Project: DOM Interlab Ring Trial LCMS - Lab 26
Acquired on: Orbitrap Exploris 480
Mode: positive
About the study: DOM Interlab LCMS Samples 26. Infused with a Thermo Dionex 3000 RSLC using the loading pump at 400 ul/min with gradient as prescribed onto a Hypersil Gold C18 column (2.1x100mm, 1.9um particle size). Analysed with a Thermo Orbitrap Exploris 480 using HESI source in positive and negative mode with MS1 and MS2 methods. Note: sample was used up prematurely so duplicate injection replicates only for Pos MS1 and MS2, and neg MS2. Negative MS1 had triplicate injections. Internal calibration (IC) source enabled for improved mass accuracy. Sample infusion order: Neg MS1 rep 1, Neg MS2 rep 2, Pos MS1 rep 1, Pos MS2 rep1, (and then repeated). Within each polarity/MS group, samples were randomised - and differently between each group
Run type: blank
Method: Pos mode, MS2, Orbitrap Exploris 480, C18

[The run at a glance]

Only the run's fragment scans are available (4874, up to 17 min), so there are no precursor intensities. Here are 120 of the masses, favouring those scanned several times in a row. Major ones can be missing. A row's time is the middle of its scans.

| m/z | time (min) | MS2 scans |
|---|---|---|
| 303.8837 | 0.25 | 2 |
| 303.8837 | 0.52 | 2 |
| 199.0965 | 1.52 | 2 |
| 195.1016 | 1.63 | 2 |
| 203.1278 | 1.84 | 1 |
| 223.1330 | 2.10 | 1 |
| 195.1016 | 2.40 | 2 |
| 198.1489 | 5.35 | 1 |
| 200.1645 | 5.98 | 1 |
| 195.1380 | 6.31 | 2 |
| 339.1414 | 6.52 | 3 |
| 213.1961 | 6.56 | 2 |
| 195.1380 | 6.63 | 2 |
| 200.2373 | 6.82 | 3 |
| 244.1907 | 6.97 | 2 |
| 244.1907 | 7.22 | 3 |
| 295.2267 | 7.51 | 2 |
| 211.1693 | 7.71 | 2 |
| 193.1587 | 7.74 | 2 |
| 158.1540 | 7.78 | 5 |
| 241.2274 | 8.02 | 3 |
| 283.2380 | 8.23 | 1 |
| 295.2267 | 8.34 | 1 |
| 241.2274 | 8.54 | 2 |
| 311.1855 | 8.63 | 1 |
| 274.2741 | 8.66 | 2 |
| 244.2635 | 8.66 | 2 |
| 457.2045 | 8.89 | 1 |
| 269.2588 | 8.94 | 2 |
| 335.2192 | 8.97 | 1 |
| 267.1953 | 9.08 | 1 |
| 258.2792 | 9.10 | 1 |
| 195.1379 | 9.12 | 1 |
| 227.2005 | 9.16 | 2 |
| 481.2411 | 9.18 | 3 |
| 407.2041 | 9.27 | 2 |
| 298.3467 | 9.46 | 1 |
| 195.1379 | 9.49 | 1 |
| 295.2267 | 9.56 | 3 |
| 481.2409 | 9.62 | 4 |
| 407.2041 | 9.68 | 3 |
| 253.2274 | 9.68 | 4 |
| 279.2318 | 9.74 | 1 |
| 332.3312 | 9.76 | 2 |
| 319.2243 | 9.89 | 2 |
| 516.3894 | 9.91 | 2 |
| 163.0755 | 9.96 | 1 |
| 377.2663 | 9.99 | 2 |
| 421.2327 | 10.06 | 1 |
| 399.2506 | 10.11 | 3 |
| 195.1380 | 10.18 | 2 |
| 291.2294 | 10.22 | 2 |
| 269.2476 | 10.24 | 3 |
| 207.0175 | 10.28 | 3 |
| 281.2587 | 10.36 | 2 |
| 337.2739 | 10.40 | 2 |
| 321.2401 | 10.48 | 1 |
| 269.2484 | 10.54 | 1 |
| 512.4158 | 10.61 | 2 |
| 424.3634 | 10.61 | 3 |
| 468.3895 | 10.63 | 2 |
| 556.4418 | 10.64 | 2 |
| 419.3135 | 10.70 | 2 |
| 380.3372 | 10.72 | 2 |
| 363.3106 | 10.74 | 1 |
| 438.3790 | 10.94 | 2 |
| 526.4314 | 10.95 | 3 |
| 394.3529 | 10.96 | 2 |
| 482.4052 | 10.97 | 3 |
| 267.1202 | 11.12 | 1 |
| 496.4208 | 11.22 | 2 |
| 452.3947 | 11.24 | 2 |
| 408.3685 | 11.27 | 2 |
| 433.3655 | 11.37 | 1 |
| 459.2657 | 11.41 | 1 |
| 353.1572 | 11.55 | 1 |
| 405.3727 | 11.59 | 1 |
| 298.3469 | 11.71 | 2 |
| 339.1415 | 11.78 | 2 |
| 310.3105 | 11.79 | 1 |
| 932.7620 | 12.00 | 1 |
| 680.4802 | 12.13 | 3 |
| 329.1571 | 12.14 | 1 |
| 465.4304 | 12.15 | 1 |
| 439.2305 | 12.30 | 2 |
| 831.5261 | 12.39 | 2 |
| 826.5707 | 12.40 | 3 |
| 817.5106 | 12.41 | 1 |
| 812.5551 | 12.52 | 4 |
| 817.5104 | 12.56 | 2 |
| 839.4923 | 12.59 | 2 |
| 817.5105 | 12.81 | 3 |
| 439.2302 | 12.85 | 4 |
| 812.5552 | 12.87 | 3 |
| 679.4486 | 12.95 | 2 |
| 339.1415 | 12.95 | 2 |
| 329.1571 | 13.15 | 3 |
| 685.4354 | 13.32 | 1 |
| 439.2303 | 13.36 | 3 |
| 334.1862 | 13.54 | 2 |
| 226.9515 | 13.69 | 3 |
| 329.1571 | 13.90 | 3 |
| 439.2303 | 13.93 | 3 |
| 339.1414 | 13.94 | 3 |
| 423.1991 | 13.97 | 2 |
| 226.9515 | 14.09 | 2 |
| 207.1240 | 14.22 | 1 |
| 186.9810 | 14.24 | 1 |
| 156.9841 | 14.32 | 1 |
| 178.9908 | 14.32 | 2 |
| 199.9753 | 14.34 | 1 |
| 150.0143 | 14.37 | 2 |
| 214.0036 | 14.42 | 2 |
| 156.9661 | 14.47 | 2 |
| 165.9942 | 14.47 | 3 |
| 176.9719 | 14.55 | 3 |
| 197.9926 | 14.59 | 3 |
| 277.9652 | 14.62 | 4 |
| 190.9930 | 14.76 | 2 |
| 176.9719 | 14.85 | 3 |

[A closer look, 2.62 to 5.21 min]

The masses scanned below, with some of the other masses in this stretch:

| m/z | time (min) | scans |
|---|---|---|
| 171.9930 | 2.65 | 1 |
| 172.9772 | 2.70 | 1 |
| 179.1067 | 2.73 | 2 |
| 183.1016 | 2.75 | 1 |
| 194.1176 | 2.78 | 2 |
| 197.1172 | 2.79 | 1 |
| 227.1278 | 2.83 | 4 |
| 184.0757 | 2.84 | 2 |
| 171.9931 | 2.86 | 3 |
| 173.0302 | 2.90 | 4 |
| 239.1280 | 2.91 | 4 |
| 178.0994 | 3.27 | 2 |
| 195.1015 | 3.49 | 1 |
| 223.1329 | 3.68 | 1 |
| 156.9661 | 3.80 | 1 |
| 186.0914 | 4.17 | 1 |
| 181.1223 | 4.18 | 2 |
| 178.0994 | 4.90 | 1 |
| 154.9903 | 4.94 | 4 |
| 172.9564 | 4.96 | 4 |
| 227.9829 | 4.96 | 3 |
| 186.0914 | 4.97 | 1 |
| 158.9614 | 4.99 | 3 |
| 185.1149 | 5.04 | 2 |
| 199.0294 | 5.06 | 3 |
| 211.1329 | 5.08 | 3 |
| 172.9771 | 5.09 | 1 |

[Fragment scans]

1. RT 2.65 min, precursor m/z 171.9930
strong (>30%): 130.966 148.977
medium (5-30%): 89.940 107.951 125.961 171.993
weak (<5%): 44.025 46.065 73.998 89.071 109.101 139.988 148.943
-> Reads as inorganic or metal-containing ion. (p = 0.80)

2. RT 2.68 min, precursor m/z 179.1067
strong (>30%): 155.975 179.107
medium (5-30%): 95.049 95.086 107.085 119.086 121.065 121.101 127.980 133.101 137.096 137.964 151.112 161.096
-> Ion formula C11H15O2+; adduct and structure open. This scan alone may not settle the call. (p = 0.98).
Assigned peaks: m/z 95.049 C6H7O+ (C5H8O lost); m/z 95.086 C7H11+ (C4H4O2 lost); m/z 107.085 C8H11+ (C3H4O2 lost); m/z 119.086 C9H11+ (C2H4O2 lost); m/z 121.065 C8H9O+ (C3H6O lost); m/z 121.101 C9H13+ (C2H2O2 lost); m/z 133.101 C10H13+ (CH2O2 lost); m/z 137.096 C9H13O+ (C2H2O lost); m/z 151.112 C10H15O+ (CO lost); m/z 161.096 C11H13O+ (H2O lost); m/z 179.107 C11H15O2+ (precursor)

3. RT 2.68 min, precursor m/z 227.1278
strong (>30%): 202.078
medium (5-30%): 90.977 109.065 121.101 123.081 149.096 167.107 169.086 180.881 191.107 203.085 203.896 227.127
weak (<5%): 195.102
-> C12H19O4+; most likely C12H18O4 as [M+H]+. No structure assigned. Some main peaks are unassigned, so the spectrum may be mixed.

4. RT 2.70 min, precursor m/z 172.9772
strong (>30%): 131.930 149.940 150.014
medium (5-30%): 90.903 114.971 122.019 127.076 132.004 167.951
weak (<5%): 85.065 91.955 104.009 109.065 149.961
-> Reads as inorganic or metal-containing ion. (p = 0.80)

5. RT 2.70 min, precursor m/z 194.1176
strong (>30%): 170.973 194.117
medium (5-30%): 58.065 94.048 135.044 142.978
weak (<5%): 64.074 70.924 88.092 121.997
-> Best ion formula, uncertain: C11H16NO2+.

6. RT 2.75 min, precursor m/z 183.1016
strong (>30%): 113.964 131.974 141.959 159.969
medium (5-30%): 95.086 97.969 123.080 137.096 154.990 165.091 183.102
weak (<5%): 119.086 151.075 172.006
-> Ion formula C10H15O3+; adduct and structure open. This scan alone may not settle the call. Some main peaks are unassigned, so the spectrum may be mixed.

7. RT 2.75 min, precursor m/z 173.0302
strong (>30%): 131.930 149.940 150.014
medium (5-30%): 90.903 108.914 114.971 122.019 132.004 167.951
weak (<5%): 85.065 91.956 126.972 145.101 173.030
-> Reads as inorganic or metal-containing ion. This scan alone may not settle the call. (p = 0.78)

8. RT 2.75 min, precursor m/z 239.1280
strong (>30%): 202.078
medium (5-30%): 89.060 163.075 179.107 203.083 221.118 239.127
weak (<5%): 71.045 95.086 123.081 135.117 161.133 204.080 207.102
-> Best ion formula, uncertain: C13H19O4+. The call may need more than this one scan. Some main peaks are unassigned, so the spectrum may be mixed.

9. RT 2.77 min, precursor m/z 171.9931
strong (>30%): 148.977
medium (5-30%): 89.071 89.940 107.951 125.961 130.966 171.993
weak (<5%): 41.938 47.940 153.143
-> Reads as inorganic or metal-containing ion. (p = 0.80)

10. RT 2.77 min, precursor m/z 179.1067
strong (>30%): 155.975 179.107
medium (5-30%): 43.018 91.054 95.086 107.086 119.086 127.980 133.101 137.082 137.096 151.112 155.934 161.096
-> Ion formula C11H15O2+; adduct and structure open. (p = 0.99).
Assigned peaks: m/z 43.018 C2H3O+ (C9H12O lost); m/z 91.054 C7H7+ (C4H8O2 lost); m/z 95.086 C7H11+ (C4H4O2 lost); m/z 107.086 C8H11+ (C3H4O2 lost); m/z 119.086 C9H11+ (C2H4O2 lost); m/z 133.101 C10H13+ (CH2O2 lost); m/z 137.096 C9H13O+ (C2H2O lost); m/z 151.112 C10H15O+ (CO lost); m/z 161.096 C11H13O+ (H2O lost); m/z 179.107 C11H15O2+ (precursor)

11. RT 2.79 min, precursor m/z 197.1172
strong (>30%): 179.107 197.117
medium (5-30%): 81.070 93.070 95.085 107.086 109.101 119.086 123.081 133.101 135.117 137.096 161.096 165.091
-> Likely Loliolide, CC1(C)CC(O)CC2(C)OC(=O)C=C12 or a close isomer (C11H16O3, [M+H]+). (p = 0.71). Class: Benzofurans.
Assigned peaks: m/z 81.070 C6H9+ (C5H8O3 lost); m/z 93.070 C7H9+ (C4H8O3 lost); m/z 95.085 C7H11+ (C4H6O3 lost); m/z 107.086 C8H11+ (C3H6O3 lost); m/z 109.101 C8H13+ (C3H4O3 lost); m/z 119.086 C9H11+ (C2H6O3 lost); m/z 123.081 C8H11O+ (C3H6O2 lost); m/z 133.101 C10H13+ (CH2O2 + H2O lost); m/z 135.117 C10H15+ (CH2O3 lost); m/z 137.096 C9H13O+ (C2H4O2 lost); m/z 161.096 C11H13O+ (2 H2O lost); m/z 165.091 C10H13O2+ (CH4O lost); m/z 179.107 C11H15O2+ (H2O lost); m/z 197.117 C11H17O3+ (precursor)
Candidates for C11H16O3 [M+H]+, with the chance of each: 39% Loliolide, CC1(C)CC(O)CC2(C)OC(=O)C=C12; 61% not listed

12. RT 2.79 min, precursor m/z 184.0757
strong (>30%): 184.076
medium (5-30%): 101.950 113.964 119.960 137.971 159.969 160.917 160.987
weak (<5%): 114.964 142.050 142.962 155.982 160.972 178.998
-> Reads as inorganic or metal-containing ion. (p = 0.80)

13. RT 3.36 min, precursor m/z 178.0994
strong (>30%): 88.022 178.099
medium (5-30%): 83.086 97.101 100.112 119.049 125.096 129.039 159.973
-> Best ion formula, uncertain: C8H17ClNO+. The call may need more than this one scan.

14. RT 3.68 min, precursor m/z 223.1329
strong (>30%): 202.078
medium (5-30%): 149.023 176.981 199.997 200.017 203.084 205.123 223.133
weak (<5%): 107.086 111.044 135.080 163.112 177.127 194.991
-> Best ion formula, uncertain: C13H19O3+. May be an in-source fragment. Some main peaks are unassigned, so the spectrum may be mixed.

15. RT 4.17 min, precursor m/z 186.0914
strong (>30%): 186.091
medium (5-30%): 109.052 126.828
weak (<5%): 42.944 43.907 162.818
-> C12H12NO+; most likely C12H11NO as [M+H]+. No structure assigned.

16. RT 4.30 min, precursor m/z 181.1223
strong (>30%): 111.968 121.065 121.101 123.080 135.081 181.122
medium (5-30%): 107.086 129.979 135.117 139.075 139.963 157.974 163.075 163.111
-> C11H17O2+; most likely C11H16O2 as [M+H]+. No structure assigned. (p = 0.73).
Assigned peaks: m/z 107.086 C8H11+ (C3H6O2 lost); m/z 121.065 C8H9O+ (C3H8O lost); m/z 121.101 C9H13+ (C2H4O2 lost); m/z 123.080 C8H11O+ (C3H6O lost); m/z 135.081 C9H11O+ (C2H6O lost); m/z 135.117 C10H15+ (CH2O2 lost); m/z 139.075 C8H11O2+ (C3H6 lost); m/z 163.111 C11H15O+ (H2O lost); m/z 181.122 C11H17O2+ (precursor)
Candidates for C11H16O2 [M+H]+, with the chance of each: 19% Dihydroactinidiolide, CC1(C)CCCC2(C)OC(=O)C=C12; 81% not listed

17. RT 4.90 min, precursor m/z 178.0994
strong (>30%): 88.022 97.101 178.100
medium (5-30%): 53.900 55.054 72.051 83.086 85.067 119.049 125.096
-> Best ion formula, uncertain: C8H17ClNO+. The call may need more than this one scan. (p = 0.62).
Assigned peaks: m/z 55.054 C4H7+ (C4H10ClNO lost); m/z 83.086 C6H11+ (C2H6ClNO lost); m/z 97.101 C7H13+ (CH4ClNO lost); m/z 178.100 C8H17ClNO+ (precursor)
Candidates for C8H16ClNO [M+H]+, with the chance of each: 28% 8-chlorooctanamide, NC(=O)CCCCCCCCl; 72% not listed

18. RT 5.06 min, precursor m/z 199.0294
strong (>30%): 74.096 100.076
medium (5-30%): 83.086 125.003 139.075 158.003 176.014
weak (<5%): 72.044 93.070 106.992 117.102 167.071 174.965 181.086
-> Formula: undetermined. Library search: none.

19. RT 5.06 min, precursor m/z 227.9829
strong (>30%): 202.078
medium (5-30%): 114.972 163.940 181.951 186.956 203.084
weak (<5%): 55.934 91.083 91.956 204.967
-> Reads as inorganic or metal-containing ion. (p = 0.80)

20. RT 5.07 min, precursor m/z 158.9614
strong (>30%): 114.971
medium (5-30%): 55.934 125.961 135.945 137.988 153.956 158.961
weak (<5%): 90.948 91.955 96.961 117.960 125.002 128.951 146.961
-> Reads as salt cluster ion. (p = 0.80)

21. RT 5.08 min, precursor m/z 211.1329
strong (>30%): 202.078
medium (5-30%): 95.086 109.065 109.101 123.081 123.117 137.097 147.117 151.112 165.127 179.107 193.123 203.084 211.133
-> C12H19O3+; most likely C12H18O3 as [M+H]+. No structure assigned. Some main peaks are unassigned, so the spectrum may be mixed.

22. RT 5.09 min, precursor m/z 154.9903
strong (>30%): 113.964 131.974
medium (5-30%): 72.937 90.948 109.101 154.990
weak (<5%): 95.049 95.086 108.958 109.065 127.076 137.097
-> Reads as inorganic or metal-containing ion. (p = 0.80)

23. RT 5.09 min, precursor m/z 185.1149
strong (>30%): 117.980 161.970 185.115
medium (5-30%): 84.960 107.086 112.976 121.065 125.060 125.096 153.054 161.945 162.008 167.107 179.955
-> Low-mass fragments fit 125.060 C7H9O2+. Formula: undetermined. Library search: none.

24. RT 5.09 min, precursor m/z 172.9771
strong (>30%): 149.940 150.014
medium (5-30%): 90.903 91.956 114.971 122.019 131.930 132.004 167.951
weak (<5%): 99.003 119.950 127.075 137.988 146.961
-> Reads as inorganic or metal-containing ion. (p = 0.80)

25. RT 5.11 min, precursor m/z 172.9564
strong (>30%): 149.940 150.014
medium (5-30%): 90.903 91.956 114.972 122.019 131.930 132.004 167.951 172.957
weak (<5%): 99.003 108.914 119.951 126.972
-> Reads as inorganic or metal-containing ion. (p = 0.80)

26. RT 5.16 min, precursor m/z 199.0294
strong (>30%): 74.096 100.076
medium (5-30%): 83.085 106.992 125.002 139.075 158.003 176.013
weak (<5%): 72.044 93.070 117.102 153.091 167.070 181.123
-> Formula: undetermined. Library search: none.

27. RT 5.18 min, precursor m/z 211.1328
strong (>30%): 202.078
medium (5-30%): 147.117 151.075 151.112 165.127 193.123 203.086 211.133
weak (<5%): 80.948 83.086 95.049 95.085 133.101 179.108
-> C12H19O3+; most likely C12H18O3 as [M+H]+. No structure assigned. Some main peaks are unassigned, so the spectrum may be mixed.

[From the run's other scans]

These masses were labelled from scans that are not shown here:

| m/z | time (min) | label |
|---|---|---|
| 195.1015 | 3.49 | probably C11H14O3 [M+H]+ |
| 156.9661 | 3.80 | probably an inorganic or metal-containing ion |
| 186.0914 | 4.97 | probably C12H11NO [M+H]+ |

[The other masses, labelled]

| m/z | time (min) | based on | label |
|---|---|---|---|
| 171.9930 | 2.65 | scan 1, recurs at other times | probably an inorganic or metal-containing ion (perhaps background, or a peak's tail) |
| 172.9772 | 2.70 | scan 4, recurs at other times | probably an inorganic or metal-containing ion (perhaps background, or a peak's tail) |
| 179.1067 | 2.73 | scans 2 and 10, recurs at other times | probably C11H15O2+ (perhaps background, or a peak's tail) |
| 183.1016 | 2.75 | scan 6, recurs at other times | probably C10H15O3+ (the spectrum may be mixed) (perhaps background, or a peak's tail) |
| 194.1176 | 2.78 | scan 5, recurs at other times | tentatively C11H16NO2+ (perhaps background, or a peak's tail) |
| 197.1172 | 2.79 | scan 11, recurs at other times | likely Loliolide or an isomer, C11H16O3 [M+H]+ (perhaps background, or a peak's tail) |
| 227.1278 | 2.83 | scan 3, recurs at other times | probably C12H18O4 [M+H]+ (the spectrum may be mixed) (perhaps background, or a peak's tail) |
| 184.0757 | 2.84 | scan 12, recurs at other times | probably an inorganic or metal-containing ion (perhaps background, or a peak's tail) |
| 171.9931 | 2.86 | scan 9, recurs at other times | probably an inorganic or metal-containing ion (perhaps background, or a peak's tail) |
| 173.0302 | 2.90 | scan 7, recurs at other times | probably an inorganic or metal-containing ion (perhaps background, or a peak's tail) |
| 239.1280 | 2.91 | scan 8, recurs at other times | tentatively C13H19O4+ (the spectrum may be mixed) (perhaps background, or a peak's tail) |
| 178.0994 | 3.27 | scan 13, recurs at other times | tentatively C8H17ClNO+ (perhaps background, or a peak's tail) |
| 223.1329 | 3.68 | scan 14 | tentatively C13H19O3+ (the spectrum may be mixed) |
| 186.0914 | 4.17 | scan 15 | probably C12H11NO [M+H]+ |
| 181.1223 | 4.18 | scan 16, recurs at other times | probably C11H16O2 [M+H]+ (perhaps background, or a peak's tail) |
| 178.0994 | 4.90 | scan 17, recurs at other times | tentatively C8H17ClNO+ (perhaps background, or a peak's tail) |
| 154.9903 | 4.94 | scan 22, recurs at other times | probably an inorganic or metal-containing ion (perhaps background, or a peak's tail) |
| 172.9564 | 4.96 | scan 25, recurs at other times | probably an inorganic or metal-containing ion (perhaps background, or a peak's tail) |
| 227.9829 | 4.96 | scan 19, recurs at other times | probably an inorganic or metal-containing ion (perhaps background, or a peak's tail) |
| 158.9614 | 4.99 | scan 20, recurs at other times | probably a salt cluster ion (perhaps background, or a peak's tail) |
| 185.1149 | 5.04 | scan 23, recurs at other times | unknown (perhaps background, or a peak's tail) |
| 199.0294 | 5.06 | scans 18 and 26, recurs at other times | unknown (perhaps background, or a peak's tail) |
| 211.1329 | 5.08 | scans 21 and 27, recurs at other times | probably C12H18O3 [M+H]+ (the spectrum may be mixed) (perhaps background, or a peak's tail) |
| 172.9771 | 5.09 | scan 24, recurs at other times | probably an inorganic or metal-containing ion (perhaps background, or a peak's tail) |